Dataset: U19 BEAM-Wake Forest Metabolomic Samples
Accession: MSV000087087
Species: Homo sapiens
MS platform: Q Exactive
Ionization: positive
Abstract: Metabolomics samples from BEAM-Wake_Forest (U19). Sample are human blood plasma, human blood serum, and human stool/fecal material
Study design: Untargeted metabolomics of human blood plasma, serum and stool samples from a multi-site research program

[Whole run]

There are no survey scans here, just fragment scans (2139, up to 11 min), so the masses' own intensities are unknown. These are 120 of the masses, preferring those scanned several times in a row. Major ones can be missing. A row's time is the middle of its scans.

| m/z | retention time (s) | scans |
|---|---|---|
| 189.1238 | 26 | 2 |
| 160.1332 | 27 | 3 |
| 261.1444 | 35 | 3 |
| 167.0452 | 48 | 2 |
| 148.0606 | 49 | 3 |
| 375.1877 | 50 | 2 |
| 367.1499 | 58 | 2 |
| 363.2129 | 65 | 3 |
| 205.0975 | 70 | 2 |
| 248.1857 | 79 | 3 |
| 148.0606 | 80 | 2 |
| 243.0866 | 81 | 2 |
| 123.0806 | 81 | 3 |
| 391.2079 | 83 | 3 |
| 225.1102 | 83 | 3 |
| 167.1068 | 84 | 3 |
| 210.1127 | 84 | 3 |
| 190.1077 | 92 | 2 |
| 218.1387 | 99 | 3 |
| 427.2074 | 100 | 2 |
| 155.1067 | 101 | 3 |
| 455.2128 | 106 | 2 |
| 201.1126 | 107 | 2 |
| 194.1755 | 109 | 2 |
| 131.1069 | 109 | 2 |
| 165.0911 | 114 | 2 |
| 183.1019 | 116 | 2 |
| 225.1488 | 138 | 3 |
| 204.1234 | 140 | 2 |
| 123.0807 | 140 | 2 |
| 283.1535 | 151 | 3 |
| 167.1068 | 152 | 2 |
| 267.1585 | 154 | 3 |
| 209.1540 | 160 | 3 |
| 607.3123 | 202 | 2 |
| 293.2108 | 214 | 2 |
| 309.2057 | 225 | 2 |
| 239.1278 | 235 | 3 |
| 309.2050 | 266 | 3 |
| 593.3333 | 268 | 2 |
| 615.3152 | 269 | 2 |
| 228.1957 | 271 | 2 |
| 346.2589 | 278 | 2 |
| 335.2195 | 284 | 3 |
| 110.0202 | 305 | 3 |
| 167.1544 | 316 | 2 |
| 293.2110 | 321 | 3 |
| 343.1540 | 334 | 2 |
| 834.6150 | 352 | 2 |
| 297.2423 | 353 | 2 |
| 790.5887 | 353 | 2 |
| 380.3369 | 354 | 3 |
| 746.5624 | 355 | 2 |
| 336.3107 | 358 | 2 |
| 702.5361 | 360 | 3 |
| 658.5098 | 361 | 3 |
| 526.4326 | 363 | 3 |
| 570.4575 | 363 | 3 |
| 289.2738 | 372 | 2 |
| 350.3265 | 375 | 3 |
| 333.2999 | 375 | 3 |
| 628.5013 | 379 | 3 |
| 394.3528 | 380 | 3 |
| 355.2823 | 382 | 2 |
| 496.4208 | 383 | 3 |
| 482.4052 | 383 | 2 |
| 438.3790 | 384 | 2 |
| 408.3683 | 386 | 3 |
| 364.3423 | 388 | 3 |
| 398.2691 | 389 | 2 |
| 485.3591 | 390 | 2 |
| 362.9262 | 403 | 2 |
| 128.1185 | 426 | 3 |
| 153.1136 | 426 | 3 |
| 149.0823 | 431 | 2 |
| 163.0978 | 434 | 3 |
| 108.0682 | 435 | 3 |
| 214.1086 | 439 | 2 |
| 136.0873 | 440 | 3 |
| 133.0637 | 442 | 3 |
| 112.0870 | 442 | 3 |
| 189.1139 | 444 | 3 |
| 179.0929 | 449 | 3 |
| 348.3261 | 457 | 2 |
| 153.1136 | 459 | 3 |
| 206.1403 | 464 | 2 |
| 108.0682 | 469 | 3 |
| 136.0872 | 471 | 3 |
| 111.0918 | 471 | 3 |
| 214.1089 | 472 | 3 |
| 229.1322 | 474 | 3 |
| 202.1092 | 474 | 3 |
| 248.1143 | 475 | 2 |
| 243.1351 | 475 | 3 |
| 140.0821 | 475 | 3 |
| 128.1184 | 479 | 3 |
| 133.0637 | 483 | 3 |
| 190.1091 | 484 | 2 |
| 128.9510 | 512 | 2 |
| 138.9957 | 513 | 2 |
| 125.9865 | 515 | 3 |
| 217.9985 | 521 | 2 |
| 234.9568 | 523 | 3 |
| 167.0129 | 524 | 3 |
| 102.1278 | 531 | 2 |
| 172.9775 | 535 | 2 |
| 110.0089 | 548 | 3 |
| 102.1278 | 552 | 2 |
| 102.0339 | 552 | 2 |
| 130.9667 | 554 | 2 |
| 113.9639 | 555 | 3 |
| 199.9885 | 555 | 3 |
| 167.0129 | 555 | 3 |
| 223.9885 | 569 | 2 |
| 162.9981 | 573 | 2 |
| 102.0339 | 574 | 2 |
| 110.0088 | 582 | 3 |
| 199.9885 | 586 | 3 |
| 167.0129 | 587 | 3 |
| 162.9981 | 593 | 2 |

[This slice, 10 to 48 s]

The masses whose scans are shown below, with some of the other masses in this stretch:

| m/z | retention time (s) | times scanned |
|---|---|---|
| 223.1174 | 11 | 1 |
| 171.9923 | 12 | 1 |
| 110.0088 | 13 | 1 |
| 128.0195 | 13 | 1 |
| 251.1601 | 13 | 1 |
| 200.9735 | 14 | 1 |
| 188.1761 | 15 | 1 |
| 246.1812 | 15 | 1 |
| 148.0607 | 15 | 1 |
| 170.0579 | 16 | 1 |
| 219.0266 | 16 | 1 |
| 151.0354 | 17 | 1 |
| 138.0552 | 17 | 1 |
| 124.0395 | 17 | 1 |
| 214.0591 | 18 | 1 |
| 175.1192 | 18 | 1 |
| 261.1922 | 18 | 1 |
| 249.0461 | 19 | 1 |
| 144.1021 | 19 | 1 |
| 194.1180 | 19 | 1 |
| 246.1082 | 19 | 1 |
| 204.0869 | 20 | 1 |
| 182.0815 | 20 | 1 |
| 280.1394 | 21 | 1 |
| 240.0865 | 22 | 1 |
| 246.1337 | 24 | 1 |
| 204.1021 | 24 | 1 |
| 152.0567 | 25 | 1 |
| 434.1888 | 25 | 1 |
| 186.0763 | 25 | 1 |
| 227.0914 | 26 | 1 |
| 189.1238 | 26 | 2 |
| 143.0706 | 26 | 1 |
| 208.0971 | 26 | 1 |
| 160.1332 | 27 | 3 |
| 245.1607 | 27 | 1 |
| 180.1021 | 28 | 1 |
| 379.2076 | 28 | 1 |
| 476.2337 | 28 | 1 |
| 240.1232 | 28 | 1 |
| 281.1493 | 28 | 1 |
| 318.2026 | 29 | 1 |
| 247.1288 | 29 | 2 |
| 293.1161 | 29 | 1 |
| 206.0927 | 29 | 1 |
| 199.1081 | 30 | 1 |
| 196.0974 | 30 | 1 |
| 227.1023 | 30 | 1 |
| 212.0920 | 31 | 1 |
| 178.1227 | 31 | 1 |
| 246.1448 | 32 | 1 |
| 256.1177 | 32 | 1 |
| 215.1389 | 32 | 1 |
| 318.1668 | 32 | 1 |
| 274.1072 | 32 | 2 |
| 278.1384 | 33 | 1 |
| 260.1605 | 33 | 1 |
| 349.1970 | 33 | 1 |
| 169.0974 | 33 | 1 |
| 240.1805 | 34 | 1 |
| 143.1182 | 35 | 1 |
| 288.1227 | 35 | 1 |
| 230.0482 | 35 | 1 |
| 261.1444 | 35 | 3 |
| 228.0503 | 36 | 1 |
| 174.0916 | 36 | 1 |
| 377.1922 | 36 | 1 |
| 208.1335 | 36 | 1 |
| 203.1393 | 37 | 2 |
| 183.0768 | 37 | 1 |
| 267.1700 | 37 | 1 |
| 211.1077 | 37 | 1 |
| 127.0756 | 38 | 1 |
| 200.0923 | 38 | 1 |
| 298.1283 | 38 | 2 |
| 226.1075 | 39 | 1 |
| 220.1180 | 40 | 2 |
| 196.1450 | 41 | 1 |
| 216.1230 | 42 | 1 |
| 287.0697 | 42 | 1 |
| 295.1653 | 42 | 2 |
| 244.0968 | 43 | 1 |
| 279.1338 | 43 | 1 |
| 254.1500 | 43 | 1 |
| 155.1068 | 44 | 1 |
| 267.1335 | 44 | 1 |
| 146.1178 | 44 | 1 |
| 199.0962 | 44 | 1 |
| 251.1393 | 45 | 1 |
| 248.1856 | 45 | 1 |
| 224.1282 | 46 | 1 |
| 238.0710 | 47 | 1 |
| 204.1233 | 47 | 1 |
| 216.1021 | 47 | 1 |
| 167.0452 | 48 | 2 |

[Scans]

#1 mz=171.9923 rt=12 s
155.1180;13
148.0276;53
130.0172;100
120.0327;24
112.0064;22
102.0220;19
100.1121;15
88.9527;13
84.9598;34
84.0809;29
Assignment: Reads as inorganic or metal-containing ion. This scan alone may not settle the call.

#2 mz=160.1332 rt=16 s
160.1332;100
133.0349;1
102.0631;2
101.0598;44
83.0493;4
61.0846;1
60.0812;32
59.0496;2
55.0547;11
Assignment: Composition C8H18NO2+; not identified further.
Peak assignments:
  55.0547 C4H7+ (loss of C4H11NO2)
  60.0812 C3H10N+ (loss of C5H8O2)
  83.0493 C5H7O+
  101.0598 C5H9O2+ (loss of C3H9N)
  160.1332 C8H18NO2+ precursor

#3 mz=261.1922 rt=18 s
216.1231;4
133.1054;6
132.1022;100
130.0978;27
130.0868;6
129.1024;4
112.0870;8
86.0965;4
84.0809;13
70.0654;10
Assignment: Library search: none. Candidate ion formulas, none certain: C11H25N4O3+ 0.41. Small ions: 132.1022 C6H14NO2+, 130.0978 C5H12N3O+, 130.0868 C6H12NO2+, 112.0870 C5H10N3+, 84.0809 C5H10N+, 70.0654 C4H8N+.

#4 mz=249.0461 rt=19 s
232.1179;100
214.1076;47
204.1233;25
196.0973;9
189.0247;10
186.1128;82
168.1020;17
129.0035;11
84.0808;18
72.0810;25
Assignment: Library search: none. No formula scored well. Mass differences fit C2H4O2 to 189.0247.

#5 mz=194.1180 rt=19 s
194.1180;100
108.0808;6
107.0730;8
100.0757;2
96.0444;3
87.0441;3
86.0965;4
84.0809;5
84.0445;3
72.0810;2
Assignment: C11H16NO2+; most likely C11H15NO2 as [M+H]+. No structure assigned.
Peak assignments:
  72.0810 C4H10N+ (loss of C7H6O2)
  84.0445 C4H6NO+ (loss of C7H10O)
  84.0809 C5H10N+ (loss of C6H6O2)
  86.0965 C5H12N+ (loss of C6H4O2)
  87.0441 C4H7O2+ (loss of C7H9N)
  96.0444 C5H6NO+ (loss of C6H10O)
  100.0757 C5H10NO+ (loss of C6H6O)
  107.0730 C7H9N+•
  108.0808 C7H10N+ (loss of C4H6O2)
  194.1180 C11H16NO2+ precursor

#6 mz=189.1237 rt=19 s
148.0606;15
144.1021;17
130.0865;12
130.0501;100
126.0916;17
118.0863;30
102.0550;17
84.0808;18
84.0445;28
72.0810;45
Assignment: C8H17N2O3+; most likely C8H16N2O3 as [M+H]+. No structure assigned.
Peak assignments:
  72.0810 C4H10N+ (loss of C4H7NO3)
  84.0445 C4H6NO+ (loss of C4H11NO2)
  84.0808 C5H10N+ (loss of C3H7NO3)
  102.0550 C4H8NO2+ (loss of C4H9NO)
  118.0863 C5H12NO2+ (loss of C3H5NO)
  126.0916 C7H12NO+ (loss of CH5NO2)
  130.0501 C5H8NO3+ (loss of C3H9N)
  130.0865 C6H12NO2+ (loss of C2H5NO)
  144.1021 C7H14NO2+ (loss of CH3NO)

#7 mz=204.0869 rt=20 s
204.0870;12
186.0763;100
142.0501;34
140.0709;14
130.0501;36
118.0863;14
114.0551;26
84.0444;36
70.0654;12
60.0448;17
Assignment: C8H14NO5+; most likely C8H13NO5 as [M+H]+. No structure assigned.
Peak assignments:
  60.0448 C2H6NO+ (loss of C6H8O4)
  70.0654 C4H8N+ (loss of C4H6O5)
  84.0444 C4H6NO+ (loss of C4H8O4)
  114.0551 C5H8NO2+ (loss of C3H6O3)
  118.0863 C5H12NO2+ (loss of C3H2O3)
  130.0501 C5H8NO3+ (loss of C3H6O2)
  140.0709 C7H10NO2+ (loss of CH2O2 + H2O)
  142.0501 C6H8NO3+ (loss of C2H6O2)
  186.0763 C8H12NO4+ (loss of H2O)
  204.0870 C8H14NO5+ precursor

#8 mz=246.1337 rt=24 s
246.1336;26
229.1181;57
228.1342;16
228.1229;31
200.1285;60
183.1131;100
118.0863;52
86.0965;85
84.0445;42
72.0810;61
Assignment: Composition C11H20NO5+; not identified further.
Peak assignments:
  72.0810 C4H10N+ (loss of C7H10O5)
  84.0445 C4H6NO+ (loss of C7H14O4)
  86.0965 C5H12N+ (loss of C6H8O5)
  118.0863 C5H12NO2+ (loss of C6H8O3)
  200.1285 C10H18NO3+ (loss of CH2O2)
  228.1229 C11H18NO4+ (loss of H2O)
  246.1336 C11H20NO5+ precursor

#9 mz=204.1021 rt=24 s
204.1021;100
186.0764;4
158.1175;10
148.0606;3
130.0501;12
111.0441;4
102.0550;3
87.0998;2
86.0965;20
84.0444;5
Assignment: Tentative composition C12H14NO2+. This scan alone may not settle the call.

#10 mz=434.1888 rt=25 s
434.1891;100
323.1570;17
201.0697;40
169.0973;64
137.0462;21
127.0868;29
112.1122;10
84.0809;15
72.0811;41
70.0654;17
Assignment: C17H32N5O4S2+; most likely C17H31N5O4S2 as [M+H]+. No structure assigned. Class: Carboxylic acids and derivatives.
Peak assignments:
  70.0654 C4H8N+
  72.0811 C4H10N+
  84.0809 C5H10N+
  112.1122 C7H14N+
  127.0868 C6H11N2O+
  169.0973 C8H13N2O2+
  323.1570 C12H27N4O2S2+ (loss of C5H5NO2)
  434.1891 C17H32N5O4S2+ precursor

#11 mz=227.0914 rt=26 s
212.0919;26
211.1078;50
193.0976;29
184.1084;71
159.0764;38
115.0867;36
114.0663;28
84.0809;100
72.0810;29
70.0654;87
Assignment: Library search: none. No formula scored well. Small ions: 159.0764 C6H11N2O3+, 115.0867 C5H11N2O+, 84.0809 C5H10N+, 72.0810 C4H10N+, 70.0654 C4H8N+. Often a marker: 84.0809 (lysine or pipecolate immonium), 70.0654 (proline immonium); isomers are possible.

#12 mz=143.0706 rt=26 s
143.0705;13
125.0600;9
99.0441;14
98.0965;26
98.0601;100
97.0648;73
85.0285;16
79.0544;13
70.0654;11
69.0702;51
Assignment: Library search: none. No formula scored well. Mass differences fit CH2O2 to 97.0648, CH2O2 + H2O to 79.0544, C2H2O3 to 69.0702. Small ions: 125.0600 C7H9O2+, 99.0441 C5H7O2+, 98.0601 C5H8NO+, 97.0648 C6H9O+, 85.0285 C4H5O2+, 79.0544 C6H7+, 70.0654 C4H8N+, 69.0702 C5H9+.

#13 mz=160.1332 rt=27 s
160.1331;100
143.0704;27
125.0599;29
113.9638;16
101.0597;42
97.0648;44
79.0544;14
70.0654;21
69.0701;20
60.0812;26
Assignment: Composition C8H18NO2+; not identified further.
Peak assignments:
  60.0812 C3H10N+ (loss of C5H8O2)
  69.0701 C5H9+ (loss of C3H9NO2)
  70.0654 C4H8N+ (loss of C4H10O2)
  79.0544 C6H7+
  97.0648 C6H9O+
  101.0597 C5H9O2+ (loss of C3H9N)
  160.1331 C8H18NO2+ precursor

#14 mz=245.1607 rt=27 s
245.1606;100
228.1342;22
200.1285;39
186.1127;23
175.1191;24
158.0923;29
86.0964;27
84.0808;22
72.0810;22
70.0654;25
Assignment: [M+H]+ of C10H20N4O3; a weak lead is C4:0 N-Acyl Arginine, CCCC(=O)NC(CCCNC(=N)N)C(=O)O or something close to it. The candidate was generated in silico.
Peak assignments:
  70.0654 C4H8N+ (loss of C6H13N3O3)
  72.0810 C4H10N+ (loss of C6H11N3O3)
  84.0808 C5H10N+ (loss of C5H11N3O3)
  86.0964 C5H12N+ (loss of C5H9N3O3)
  158.0923 C6H12N3O2+ (loss of C4H9NO)
  175.1191 C6H15N4O2+ (loss of C4H6O)
  186.1127 C9H16NO3+ (loss of CH5N3)
  228.1342 C10H18N3O3+ (loss of NH3)
  245.1606 C10H21N4O3+ precursor

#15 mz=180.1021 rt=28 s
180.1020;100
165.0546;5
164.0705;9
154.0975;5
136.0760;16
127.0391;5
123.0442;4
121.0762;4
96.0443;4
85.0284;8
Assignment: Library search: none. Candidate ion formulas, none certain: C10H14NO2+ 0.80. The first would be C10H13NO2 as [M+H]+. Under C10H14NO2+: assigned ions: 164.0705 C9H10NO2+, 136.0760 C8H10NO+, 123.0442 C7H7O2+, 96.0443 C5H6NO+, 85.0284 C4H5O2+.

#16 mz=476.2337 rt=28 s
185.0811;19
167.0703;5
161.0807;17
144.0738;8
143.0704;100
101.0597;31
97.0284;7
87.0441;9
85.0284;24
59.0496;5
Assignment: C18H38NO13+; most likely C18H34O13 as [M+NH4]+. No structure assigned.
Peak assignments:
  59.0496 C3H7O+
  85.0284 C4H5O2+
  87.0441 C4H7O2+
  97.0284 C5H5O2+
  101.0597 C5H9O2+
  143.0704 C7H11O3+
  161.0807 C7H13O4+
  167.0703 C9H11O3+
  185.0811 C9H13O4+

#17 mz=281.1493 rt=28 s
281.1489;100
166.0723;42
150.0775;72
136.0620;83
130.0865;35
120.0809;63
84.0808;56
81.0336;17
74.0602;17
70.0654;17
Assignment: Composition C14H21N2O4+; not identified further. Class: Carboxylic acids and derivatives. This scan alone may not settle the call.
Peak assignments:
  70.0654 C4H8N+
  74.0602 C3H8NO+
  81.0336 C5H5O+
  84.0808 C5H10N+ (loss of C9H11NO4)
  120.0809 C8H10N+ (loss of C6H11NO4)
  130.0865 C6H12NO2+ (loss of C8H9NO2)
  281.1489 C14H21N2O4+ precursor

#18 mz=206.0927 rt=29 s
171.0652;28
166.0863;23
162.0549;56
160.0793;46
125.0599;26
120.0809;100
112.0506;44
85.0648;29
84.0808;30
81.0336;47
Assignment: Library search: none. Candidate ion formulas, none certain: C10H12N3O2+ 0.60. Under C10H12N3O2+: peaks explained: 166.0863 C9H12NO2+, 162.0549 C9H8NO2+, 125.0599 C7H9O2+, 120.0809 C8H10N+, 112.0506 C4H6N3O+, 85.0648 C5H9O+, 81.0336 C5H5O+.

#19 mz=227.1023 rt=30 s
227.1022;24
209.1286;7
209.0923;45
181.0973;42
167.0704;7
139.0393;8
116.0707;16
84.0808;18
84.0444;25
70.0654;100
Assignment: Likely Cyclo(Pro-Glu), O=C(O)CCC1NC(=O)C2CCCN2C1=O or a close isomer (C10H14N2O4, [M+H]+).
Peak assignments:
  70.0654 C4H8N+ (loss of C6H7NO4)
  84.0444 C4H6NO+ (loss of C6H9NO3)
  84.0808 C5H10N+ (loss of C5H5NO4)
  116.0707 C5H10NO2+ (loss of C5H5NO2)
  139.0393 C7H7O3+ (loss of C3H8N2O)
  167.0704 C9H11O3+ (loss of CH4N2O)
  181.0973 C9H13N2O2+ (loss of CH2O2)
  209.0923 C10H13N2O3+ (loss of H2O)
  227.1022 C10H15N2O4+ precursor

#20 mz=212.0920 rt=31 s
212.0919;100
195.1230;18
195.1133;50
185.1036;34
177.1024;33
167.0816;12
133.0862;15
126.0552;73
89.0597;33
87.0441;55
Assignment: Tentative composition C10H14NO4+.

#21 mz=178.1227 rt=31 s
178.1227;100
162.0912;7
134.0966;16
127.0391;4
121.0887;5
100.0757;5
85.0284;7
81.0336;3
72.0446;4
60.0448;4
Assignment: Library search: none. No formula scored well. Mass differences fit C6H6 to 100.0757. Small ions: 162.0912 C10H12NO+, 134.0966 C9H12N+, 100.0757 C5H10NO+, 81.0336 C5H5O+, 72.0446 C3H6NO+, 60.0448 C2H6NO+.

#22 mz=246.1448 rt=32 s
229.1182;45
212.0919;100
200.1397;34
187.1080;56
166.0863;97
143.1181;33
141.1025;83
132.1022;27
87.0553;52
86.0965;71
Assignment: C10H20N3O4+; most likely C10H19N3O4 as [M+H]+. No structure assigned.
Chance of each structure for C10H19N3O4 [M+H]+:
  Asparaginyl-Isoleucine, CCC(C)C(NC(=O)C(N)CC(N)=O)C(=O)O: 18%
  Asn-Leu, CC(C)CC(NC(=O)C(N)CC(N)=O)C(=O)O: 4%
  none of these: 78%
Peak assignments:
  86.0965 C5H12N+ (loss of C5H8N2O4)
  87.0553 C3H7N2O+ (loss of C7H13NO3)
  132.1022 C6H14NO2+ (loss of C4H6N2O2)
  141.1025 C7H13N2O+ (loss of C3H7NO3)
  143.1181 C7H15N2O+ (loss of C3H5NO3)
  166.0863 C9H12NO2+
  187.1080 C8H15N2O3+ (loss of C2H5NO)
  200.1397 C9H18N3O2+ (loss of CH2O2)
  229.1182 C10H17N2O4+ (loss of NH3)

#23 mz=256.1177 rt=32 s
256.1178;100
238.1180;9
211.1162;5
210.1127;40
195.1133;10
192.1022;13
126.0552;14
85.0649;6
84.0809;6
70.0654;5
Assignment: C12H18NO5+; most likely C12H17NO5 as [M+H]+. No structure assigned.
Peak assignments:
  70.0654 C4H8N+ (loss of C8H10O5)
  84.0809 C5H10N+ (loss of C7H8O5)
  85.0649 C5H9O+ (loss of C7H9NO4)
  126.0552 C6H8NO2+ (loss of C6H10O3)
  192.1022 C11H14NO2+ (loss of CH2O2 + H2O)
  210.1127 C11H16NO3+ (loss of CH2O2)
  256.1178 C12H18NO5+ precursor

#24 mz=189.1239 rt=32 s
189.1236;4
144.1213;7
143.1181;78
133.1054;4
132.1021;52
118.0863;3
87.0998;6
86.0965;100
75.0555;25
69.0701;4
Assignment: C8H17N2O3+; most likely C8H16N2O3 as [M+H]+. No structure assigned.
Chance of each structure for C8H16N2O3 [M+H]+:
  Gly-Ile, CCC(C)C(NC(=O)CN)C(=O)O: 15%
  Gly-Leu, CC(C)CC(NC(=O)CN)C(=O)O: 12%
  none of these: 73%
Peak assignments:
  69.0701 C5H9+ (loss of C3H8N2O3)
  75.0555 C2H7N2O+ (loss of C6H10O2)
  86.0965 C5H12N+ (loss of C3H5NO3)
  132.1021 C6H14NO2+ (loss of C2H3NO)
  143.1181 C7H15N2O+ (loss of CH2O2)
  189.1236 C8H17N2O3+ precursor

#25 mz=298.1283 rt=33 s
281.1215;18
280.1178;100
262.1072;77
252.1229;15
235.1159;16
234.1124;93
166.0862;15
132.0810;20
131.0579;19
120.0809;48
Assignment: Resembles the [M+H]+ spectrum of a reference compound (O=CC(NC(Cc1ccccc1)C(=O)O)C(O)C(O)C(O)CO, m/z 328.1391); the precursor differs by -CH2O. That gives C14H19NO6 ([M+H]+). The formula is firmer than the structure.
Peak assignments:
  120.0809 C8H10N+ (loss of C6H10O6)
  132.0810 C9H10N+ (loss of C5H10O6)
  166.0862 C9H12NO2+ (loss of C5H8O4)
  234.1124 C13H16NO3+ (loss of CH2O2 + H2O)
  252.1229 C13H18NO4+ (loss of CH2O2)
  262.1072 C14H16NO4+ (loss of 2 H2O)
  280.1178 C14H18NO5+ (loss of H2O)

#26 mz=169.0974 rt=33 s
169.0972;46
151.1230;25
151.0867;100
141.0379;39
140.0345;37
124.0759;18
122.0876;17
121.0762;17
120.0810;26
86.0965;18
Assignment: C8H13N2O2+; most likely C8H12N2O2 as [M+H]+. No structure assigned.
Peak assignments:
  86.0965 C5H12N+ (loss of C3HNO2)
  121.0762 C7H9N2+ (loss of CH4O2)
  124.0759 C7H10NO+ (loss of CH3NO)
  151.0867 C8H11N2O+ (loss of H2O)
  169.0972 C8H13N2O2+ precursor

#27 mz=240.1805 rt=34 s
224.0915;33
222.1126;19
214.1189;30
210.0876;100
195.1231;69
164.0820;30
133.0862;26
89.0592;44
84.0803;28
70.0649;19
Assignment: Composition C10H26NO5+; not identified further. This scan alone may not settle the call. Much of the strong signal is not assigned to this ion.

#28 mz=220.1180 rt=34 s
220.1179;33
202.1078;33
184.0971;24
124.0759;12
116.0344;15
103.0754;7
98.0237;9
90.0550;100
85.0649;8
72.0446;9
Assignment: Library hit: pantothenic acid; C9H17NO5; [M+H]+; CC(C)(CO)C(O)C(=O)NCCC(=O)O.
Peak assignments:
  72.0446 C3H6NO+ (loss of C6H12O4)
  85.0649 C5H9O+ (loss of C4H9NO4)
  90.0550 C3H8NO2+ (loss of C6H10O3)
  98.0237 C4H4NO2+
  103.0754 C5H11O2+ (piece *C(O)C(C)(C)CO)
  116.0344 C4H6NO3+ (piece *C(=O)NCCC(=O)O)
  124.0759 C7H10NO+
  184.0971 C9H14NO3+ (loss of 2 H2O)
  202.1078 C9H16NO4+ (loss of H2O)
  220.1179 C9H18NO5+ precursor

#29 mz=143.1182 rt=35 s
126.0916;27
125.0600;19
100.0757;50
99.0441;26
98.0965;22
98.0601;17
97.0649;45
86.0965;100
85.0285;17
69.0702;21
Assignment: C7H15N2O+; most likely C7H14N2O as [M+H]+. No structure assigned.
Peak assignments:
  69.0702 C5H9+ (loss of C2H6N2O)
  86.0965 C5H12N+ (loss of C2H3NO)
  97.0649 C6H9O+ (loss of CH6N2)
  98.0601 C5H8NO+ (loss of C2H7N)
  98.0965 C6H12N+ (loss of CH3NO)
  100.0757 C5H10NO+ (loss of C2H5N)
  126.0916 C7H12NO+ (loss of NH3)

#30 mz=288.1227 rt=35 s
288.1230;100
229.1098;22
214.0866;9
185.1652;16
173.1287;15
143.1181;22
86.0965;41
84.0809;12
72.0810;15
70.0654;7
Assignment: Tentative composition C16H18NO4+.
Peak assignments:
  70.0654 C4H8N+
  72.0810 C4H10N+
  84.0809 C5H10N+
  86.0965 C5H12N+
  214.0866 C13H12NO2+ (loss of C3H6O2)
  229.1098 C14H15NO2+•
  288.1230 C16H18NO4+ precursor

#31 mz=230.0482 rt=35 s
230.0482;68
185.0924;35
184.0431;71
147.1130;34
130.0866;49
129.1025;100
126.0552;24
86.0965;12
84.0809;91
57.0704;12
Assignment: C9H12NO4S+; most likely C9H11NO4S as [M+H]+. No structure assigned. This scan alone may not settle the call.
Chance of each structure for C9H11NO4S [M+H]+:
  CC1=C(C)C(=O)N(C(CS)C(=O)O)C1=O (in silico): 6%
  CC1=C(O)C(=O)C2(C)SCC(C(=O)O)N12: 4%
  none of these: 90%
Peak assignments:
  57.0704 C4H9+ (loss of C5H3NO4S)
  84.0809 C5H10N+ (loss of C4H2O4S)
  126.0552 C6H8NO2+ (loss of C3H4O2S)
  130.0866 C6H12NO2+ (loss of C3O2S)
  184.0431 C8H10NO2S+ (loss of CH2O2)
  230.0482 C9H12NO4S+ precursor

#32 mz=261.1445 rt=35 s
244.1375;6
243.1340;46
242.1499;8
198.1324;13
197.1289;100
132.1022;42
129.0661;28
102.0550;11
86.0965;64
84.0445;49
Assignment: C11H21N2O5+; most likely C11H20N2O5 as [M+H]+. No structure assigned.
Chance of each structure for C11H20N2O5 [M+H]+:
  glutamylisoleucine, CCC(C)C(NC(=O)C(N)CCC(=O)O)C(=O)O: 43%
  Glu-Leu, CC(C)CC(NC(=O)C(N)CCC(=O)O)C(=O)O: 3%
  gamma-Glu-Ile, CCC(C)C(NC(=O)CCC(N)C(=O)O)C(=O)O: 3%
  none of these: 51%
Peak assignments:
  84.0445 C4H6NO+ (loss of C7H15NO4)
  86.0965 C5H12N+ (loss of C6H9NO5)
  102.0550 C4H8NO2+ (loss of C7H13NO3)
  129.0661 C5H9N2O2+ (loss of C6H12O3)
  132.1022 C6H14NO2+ (loss of C5H7NO3)
  197.1289 C10H17N2O2+ (loss of CH2O2 + H2O)
  243.1340 C11H19N2O4+ (loss of H2O)

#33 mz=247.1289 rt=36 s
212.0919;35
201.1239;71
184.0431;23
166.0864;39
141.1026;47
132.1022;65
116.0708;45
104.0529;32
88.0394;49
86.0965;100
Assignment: [M+H]+, C10H18N2O5, CC(C)CC(NC(=O)C(N)CC(=O)O)C(=O)O, aspartylleucine [level 2] A positional isomer or stereoisomer could give the same spectrum.
Peak assignments:
  86.0965 C5H12N+ (loss of C5H7NO5)
  88.0394 C3H6NO2+ (loss of C7H13NO3)
  116.0708 C5H10NO2+ (loss of C5H9NO3)
  132.1022 C6H14NO2+ (loss of C4H5NO3)
  141.1026 C7H13N2O+ (loss of C3H6O4)
  166.0864 C9H12NO2+
  201.1239 C9H17N2O3+ (loss of CH2O2)
  212.0919 C10H14NO4+ (loss of H2O + NH3)

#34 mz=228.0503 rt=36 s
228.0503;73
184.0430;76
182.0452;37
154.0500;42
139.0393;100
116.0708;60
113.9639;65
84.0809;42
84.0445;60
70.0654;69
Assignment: C9H10NO6+; most likely C9H9NO6 as [M+H]+. No structure assigned.

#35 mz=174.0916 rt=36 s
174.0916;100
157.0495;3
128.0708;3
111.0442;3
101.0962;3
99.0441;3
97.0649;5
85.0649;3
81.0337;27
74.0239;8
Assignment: Tentative composition C11H12NO+. This scan alone may not settle the call.
Peak assignments:
  81.0337 C5H5O+ (loss of C6H7N)
  85.0649 C5H9O+ (loss of C6H3N)
  97.0649 C6H9O+ (loss of C5H3N)
  174.0916 C11H12NO+ precursor

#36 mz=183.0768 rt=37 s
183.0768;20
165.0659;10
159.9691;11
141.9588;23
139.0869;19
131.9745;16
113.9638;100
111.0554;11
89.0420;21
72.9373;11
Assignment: Tentative composition C8H11N2O3+. This spectrum alone may not be enough to confirm it. Much of the strong signal is not assigned to this ion.

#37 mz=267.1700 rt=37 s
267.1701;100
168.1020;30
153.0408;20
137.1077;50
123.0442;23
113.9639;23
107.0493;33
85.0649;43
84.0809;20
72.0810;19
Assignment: Tentative composition C14H23N2O3+.
Peak assignments:
  72.0810 C4H10N+ (loss of C10H13NO3)
  84.0809 C5H10N+ (loss of C9H13NO3)
  85.0649 C5H9O+ (loss of C9H14N2O2)
  107.0493 C7H7O+ (loss of C7H16N2O2)
  123.0442 C7H7O2+ (loss of C7H16N2O)
  137.1077 C8H13N2+ (loss of C6H10O3)
  168.1020 C9H14NO2+ (loss of C5H9NO)
  267.1701 C14H23N2O3+ precursor

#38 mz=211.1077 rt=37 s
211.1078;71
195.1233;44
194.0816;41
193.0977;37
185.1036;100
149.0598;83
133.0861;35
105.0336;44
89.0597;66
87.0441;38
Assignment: Composition C10H15N2O3+; not identified further. This scan alone may not settle the call.
Peak assignments:
  87.0441 C4H7O2+ (loss of C6H8N2O)
  89.0597 C4H9O2+ (loss of C6H6N2O)
  105.0336 C7H5O+ (loss of C3H10N2O2)
  133.0861 C6H13O3+ (loss of C4H2N2)
  149.0598 C9H9O2+ (loss of CH6N2O)
  193.0977 C10H13N2O2+ (loss of H2O)
  194.0816 C10H12NO3+ (loss of NH3)
  211.1078 C10H15N2O3+ precursor

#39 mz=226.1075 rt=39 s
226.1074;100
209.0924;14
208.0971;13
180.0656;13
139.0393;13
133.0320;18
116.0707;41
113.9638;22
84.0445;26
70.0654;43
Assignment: C11H16NO4+; most likely C11H15NO4 as [M+H]+. No structure assigned.
Peak assignments:
  70.0654 C4H8N+ (loss of C7H8O4)
  84.0445 C4H6NO+ (loss of C7H10O3)
  116.0707 C5H10NO2+ (loss of C6H6O2)
  139.0393 C7H7O3+ (loss of C4H9NO)
  180.0656 C9H10NO3+ (loss of C2H6O)
  208.0971 C11H14NO3+ (loss of H2O)
  226.1074 C11H16NO4+ precursor

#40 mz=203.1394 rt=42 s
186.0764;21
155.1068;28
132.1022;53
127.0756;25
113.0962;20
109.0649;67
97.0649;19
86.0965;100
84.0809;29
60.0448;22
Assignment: C9H19N2O3+; most likely C9H18N2O3 as [M+H]+. No structure assigned.
Peak assignments:
  60.0448 C2H6NO+ (loss of C7H13NO2)
  84.0809 C5H10N+ (loss of C4H9NO3)
  86.0965 C5H12N+ (loss of C4H7NO3)
  97.0649 C6H9O+ (loss of C3H10N2O2)
  109.0649 C7H9O+
  113.0962 C7H13O+ (loss of C2H6N2O2)
  127.0756 C7H11O2+ (loss of C2H8N2O)
  132.1022 C6H14NO2+ (loss of C3H5NO)

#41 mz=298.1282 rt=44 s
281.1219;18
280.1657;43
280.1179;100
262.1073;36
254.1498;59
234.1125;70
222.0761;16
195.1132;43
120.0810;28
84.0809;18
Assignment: C14H20NO6+; most likely C14H19NO6 as [M+H]+. No structure assigned.
Peak assignments:
  84.0809 C5H10N+
  120.0810 C8H10N+ (loss of C6H10O6)
  222.0761 C11H12NO4+ (loss of C3H8O2)
  234.1125 C13H16NO3+ (loss of CH2O2 + H2O)
  262.1073 C14H16NO4+ (loss of 2 H2O)
  280.1179 C14H18NO5+ (loss of H2O)

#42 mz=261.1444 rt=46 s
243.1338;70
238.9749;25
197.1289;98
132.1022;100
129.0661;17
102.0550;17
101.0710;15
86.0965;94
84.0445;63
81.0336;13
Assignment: [M+H]+ of C11H20N2O5; a weak lead is Glu-Leu, CC(C)CC(NC(=O)C(N)CCC(=O)O)C(=O)O or something close to it.
Chance of each structure for C11H20N2O5 [M+H]+:
  Glu-Leu, CC(C)CC(NC(=O)C(N)CCC(=O)O)C(=O)O: 41%
  none of these: 59%
Peak assignments:
  81.0336 C5H5O+ (loss of C6H16N2O4)
  84.0445 C4H6NO+ (loss of C7H15NO4)
  86.0965 C5H12N+ (loss of C6H9NO5)
  101.0710 C4H9N2O+ (loss of C7H12O4)
  102.0550 C4H8NO2+ (loss of C7H13NO3)
  129.0661 C5H9N2O2+ (loss of C6H12O3)
  132.1022 C6H14NO2+ (loss of C5H7NO3)
  197.1289 C10H17N2O2+ (loss of CH2O2 + H2O)
  243.1338 C11H19N2O4+ (loss of H2O)

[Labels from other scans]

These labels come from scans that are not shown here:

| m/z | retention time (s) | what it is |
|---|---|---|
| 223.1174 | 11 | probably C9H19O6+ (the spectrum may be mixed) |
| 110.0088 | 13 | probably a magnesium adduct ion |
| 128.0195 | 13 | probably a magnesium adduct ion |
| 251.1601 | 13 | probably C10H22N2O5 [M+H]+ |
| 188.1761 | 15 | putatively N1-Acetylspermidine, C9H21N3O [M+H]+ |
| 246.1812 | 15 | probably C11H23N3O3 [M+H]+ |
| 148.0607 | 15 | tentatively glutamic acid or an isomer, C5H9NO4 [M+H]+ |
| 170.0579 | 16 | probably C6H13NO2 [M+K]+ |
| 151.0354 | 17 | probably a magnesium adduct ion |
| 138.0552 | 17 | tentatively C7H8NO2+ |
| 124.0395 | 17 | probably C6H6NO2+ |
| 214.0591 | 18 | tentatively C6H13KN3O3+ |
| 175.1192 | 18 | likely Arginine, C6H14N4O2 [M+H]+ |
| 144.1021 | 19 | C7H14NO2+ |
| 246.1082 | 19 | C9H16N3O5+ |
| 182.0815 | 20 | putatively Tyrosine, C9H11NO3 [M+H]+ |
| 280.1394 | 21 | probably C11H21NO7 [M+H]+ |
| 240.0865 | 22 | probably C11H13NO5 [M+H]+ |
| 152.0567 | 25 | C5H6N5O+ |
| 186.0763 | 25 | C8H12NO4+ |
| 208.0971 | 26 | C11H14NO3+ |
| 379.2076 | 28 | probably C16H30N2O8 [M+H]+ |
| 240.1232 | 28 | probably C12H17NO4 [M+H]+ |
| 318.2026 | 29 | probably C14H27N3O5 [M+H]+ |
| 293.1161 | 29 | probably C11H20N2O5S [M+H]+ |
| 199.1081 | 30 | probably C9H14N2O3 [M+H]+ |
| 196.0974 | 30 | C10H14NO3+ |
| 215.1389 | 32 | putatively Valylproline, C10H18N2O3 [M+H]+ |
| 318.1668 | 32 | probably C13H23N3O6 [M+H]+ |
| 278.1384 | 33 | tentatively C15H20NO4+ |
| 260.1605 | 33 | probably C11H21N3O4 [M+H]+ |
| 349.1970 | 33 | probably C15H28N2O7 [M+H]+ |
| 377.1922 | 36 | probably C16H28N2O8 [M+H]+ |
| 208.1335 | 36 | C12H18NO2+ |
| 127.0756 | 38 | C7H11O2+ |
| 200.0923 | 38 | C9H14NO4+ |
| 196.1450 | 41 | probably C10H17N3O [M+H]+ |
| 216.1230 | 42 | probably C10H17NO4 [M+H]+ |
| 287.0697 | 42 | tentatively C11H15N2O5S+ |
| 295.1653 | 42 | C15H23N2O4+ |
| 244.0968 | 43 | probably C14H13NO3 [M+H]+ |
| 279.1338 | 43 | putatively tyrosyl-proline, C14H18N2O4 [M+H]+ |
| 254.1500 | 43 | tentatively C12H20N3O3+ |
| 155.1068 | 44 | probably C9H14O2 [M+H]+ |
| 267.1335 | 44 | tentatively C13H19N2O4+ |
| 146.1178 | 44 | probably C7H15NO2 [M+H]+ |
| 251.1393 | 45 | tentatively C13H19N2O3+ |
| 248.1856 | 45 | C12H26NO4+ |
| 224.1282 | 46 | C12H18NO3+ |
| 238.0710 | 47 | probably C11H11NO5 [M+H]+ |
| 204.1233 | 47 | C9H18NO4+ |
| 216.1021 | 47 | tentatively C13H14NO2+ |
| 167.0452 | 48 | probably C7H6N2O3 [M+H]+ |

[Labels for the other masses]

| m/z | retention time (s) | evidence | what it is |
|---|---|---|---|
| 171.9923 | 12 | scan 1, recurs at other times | probably an inorganic or metal-containing ion (perhaps background, or a peak's tail) |
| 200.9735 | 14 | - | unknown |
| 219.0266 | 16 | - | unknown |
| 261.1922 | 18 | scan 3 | unknown |
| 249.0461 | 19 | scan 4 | unknown |
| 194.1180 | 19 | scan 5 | probably C11H15NO2 [M+H]+ |
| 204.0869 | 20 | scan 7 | probably C8H13NO5 [M+H]+ |
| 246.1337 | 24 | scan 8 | C11H20NO5+ |
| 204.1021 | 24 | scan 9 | tentatively C12H14NO2+ |
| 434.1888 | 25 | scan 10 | probably C17H31N5O4S2 [M+H]+ |
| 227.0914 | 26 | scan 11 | unknown |
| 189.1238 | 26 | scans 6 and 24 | probably C8H16N2O3 [M+H]+ |
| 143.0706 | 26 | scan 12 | unknown |
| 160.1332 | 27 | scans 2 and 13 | C8H18NO2+ |
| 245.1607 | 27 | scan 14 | tentatively C4:0 N-Acyl Arginine or an isomer, C10H20N4O3 [M+H]+ |
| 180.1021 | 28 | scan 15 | unknown |
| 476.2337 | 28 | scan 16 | probably C18H34O13 [M+NH4]+ |
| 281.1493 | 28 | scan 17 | probably C14H21N2O4+ |
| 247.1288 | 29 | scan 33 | putatively aspartylleucine or an isomer, C10H18N2O5 [M+H]+ |
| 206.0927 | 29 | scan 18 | unknown |
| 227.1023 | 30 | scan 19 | likely Cyclo(Pro-Glu) or an isomer, C10H14N2O4 [M+H]+ |
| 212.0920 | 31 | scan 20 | tentatively C10H14NO4+ |
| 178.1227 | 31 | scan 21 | unknown |
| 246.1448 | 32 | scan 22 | probably C10H19N3O4 [M+H]+ |
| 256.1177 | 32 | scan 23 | probably C12H17NO5 [M+H]+ |
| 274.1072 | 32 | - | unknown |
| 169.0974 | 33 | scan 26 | probably C8H12N2O2 [M+H]+ |
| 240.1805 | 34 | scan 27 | probably C10H26NO5+ (the spectrum may be mixed) |
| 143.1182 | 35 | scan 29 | probably C7H14N2O [M+H]+ |
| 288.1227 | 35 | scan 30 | tentatively C16H18NO4+ |
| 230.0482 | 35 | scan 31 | probably C9H11NO4S [M+H]+ |
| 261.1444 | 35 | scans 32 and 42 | tentatively Glu-Leu or an isomer, C11H20N2O5 [M+H]+ |
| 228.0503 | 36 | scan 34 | probably C9H9NO6 [M+H]+ |
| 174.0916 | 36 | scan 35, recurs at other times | tentatively C11H12NO+ (perhaps background, or a peak's tail) |
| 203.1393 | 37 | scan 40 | probably C9H18N2O3 [M+H]+ |
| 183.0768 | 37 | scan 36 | tentatively C8H11N2O3+ (the spectrum may be mixed) |
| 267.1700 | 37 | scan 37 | tentatively C14H23N2O3+ |
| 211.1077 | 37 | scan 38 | probably C10H15N2O3+ |
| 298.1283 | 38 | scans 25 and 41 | probably C14H19NO6 [M+H]+ |
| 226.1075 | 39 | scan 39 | probably C11H15NO4 [M+H]+ |
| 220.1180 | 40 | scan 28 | putatively pantothenic acid, C9H17NO5 [M+H]+ |
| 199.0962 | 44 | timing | probably [M+H-NH3]+ of the molecule that gives 216.1230 (C10H17NO4) |

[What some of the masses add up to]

- At 42 s, 2 masses probably come from one molecule, C10H17NO4: 216.1230 [M+H]+ and 199.0962 [M+H-NH3]+.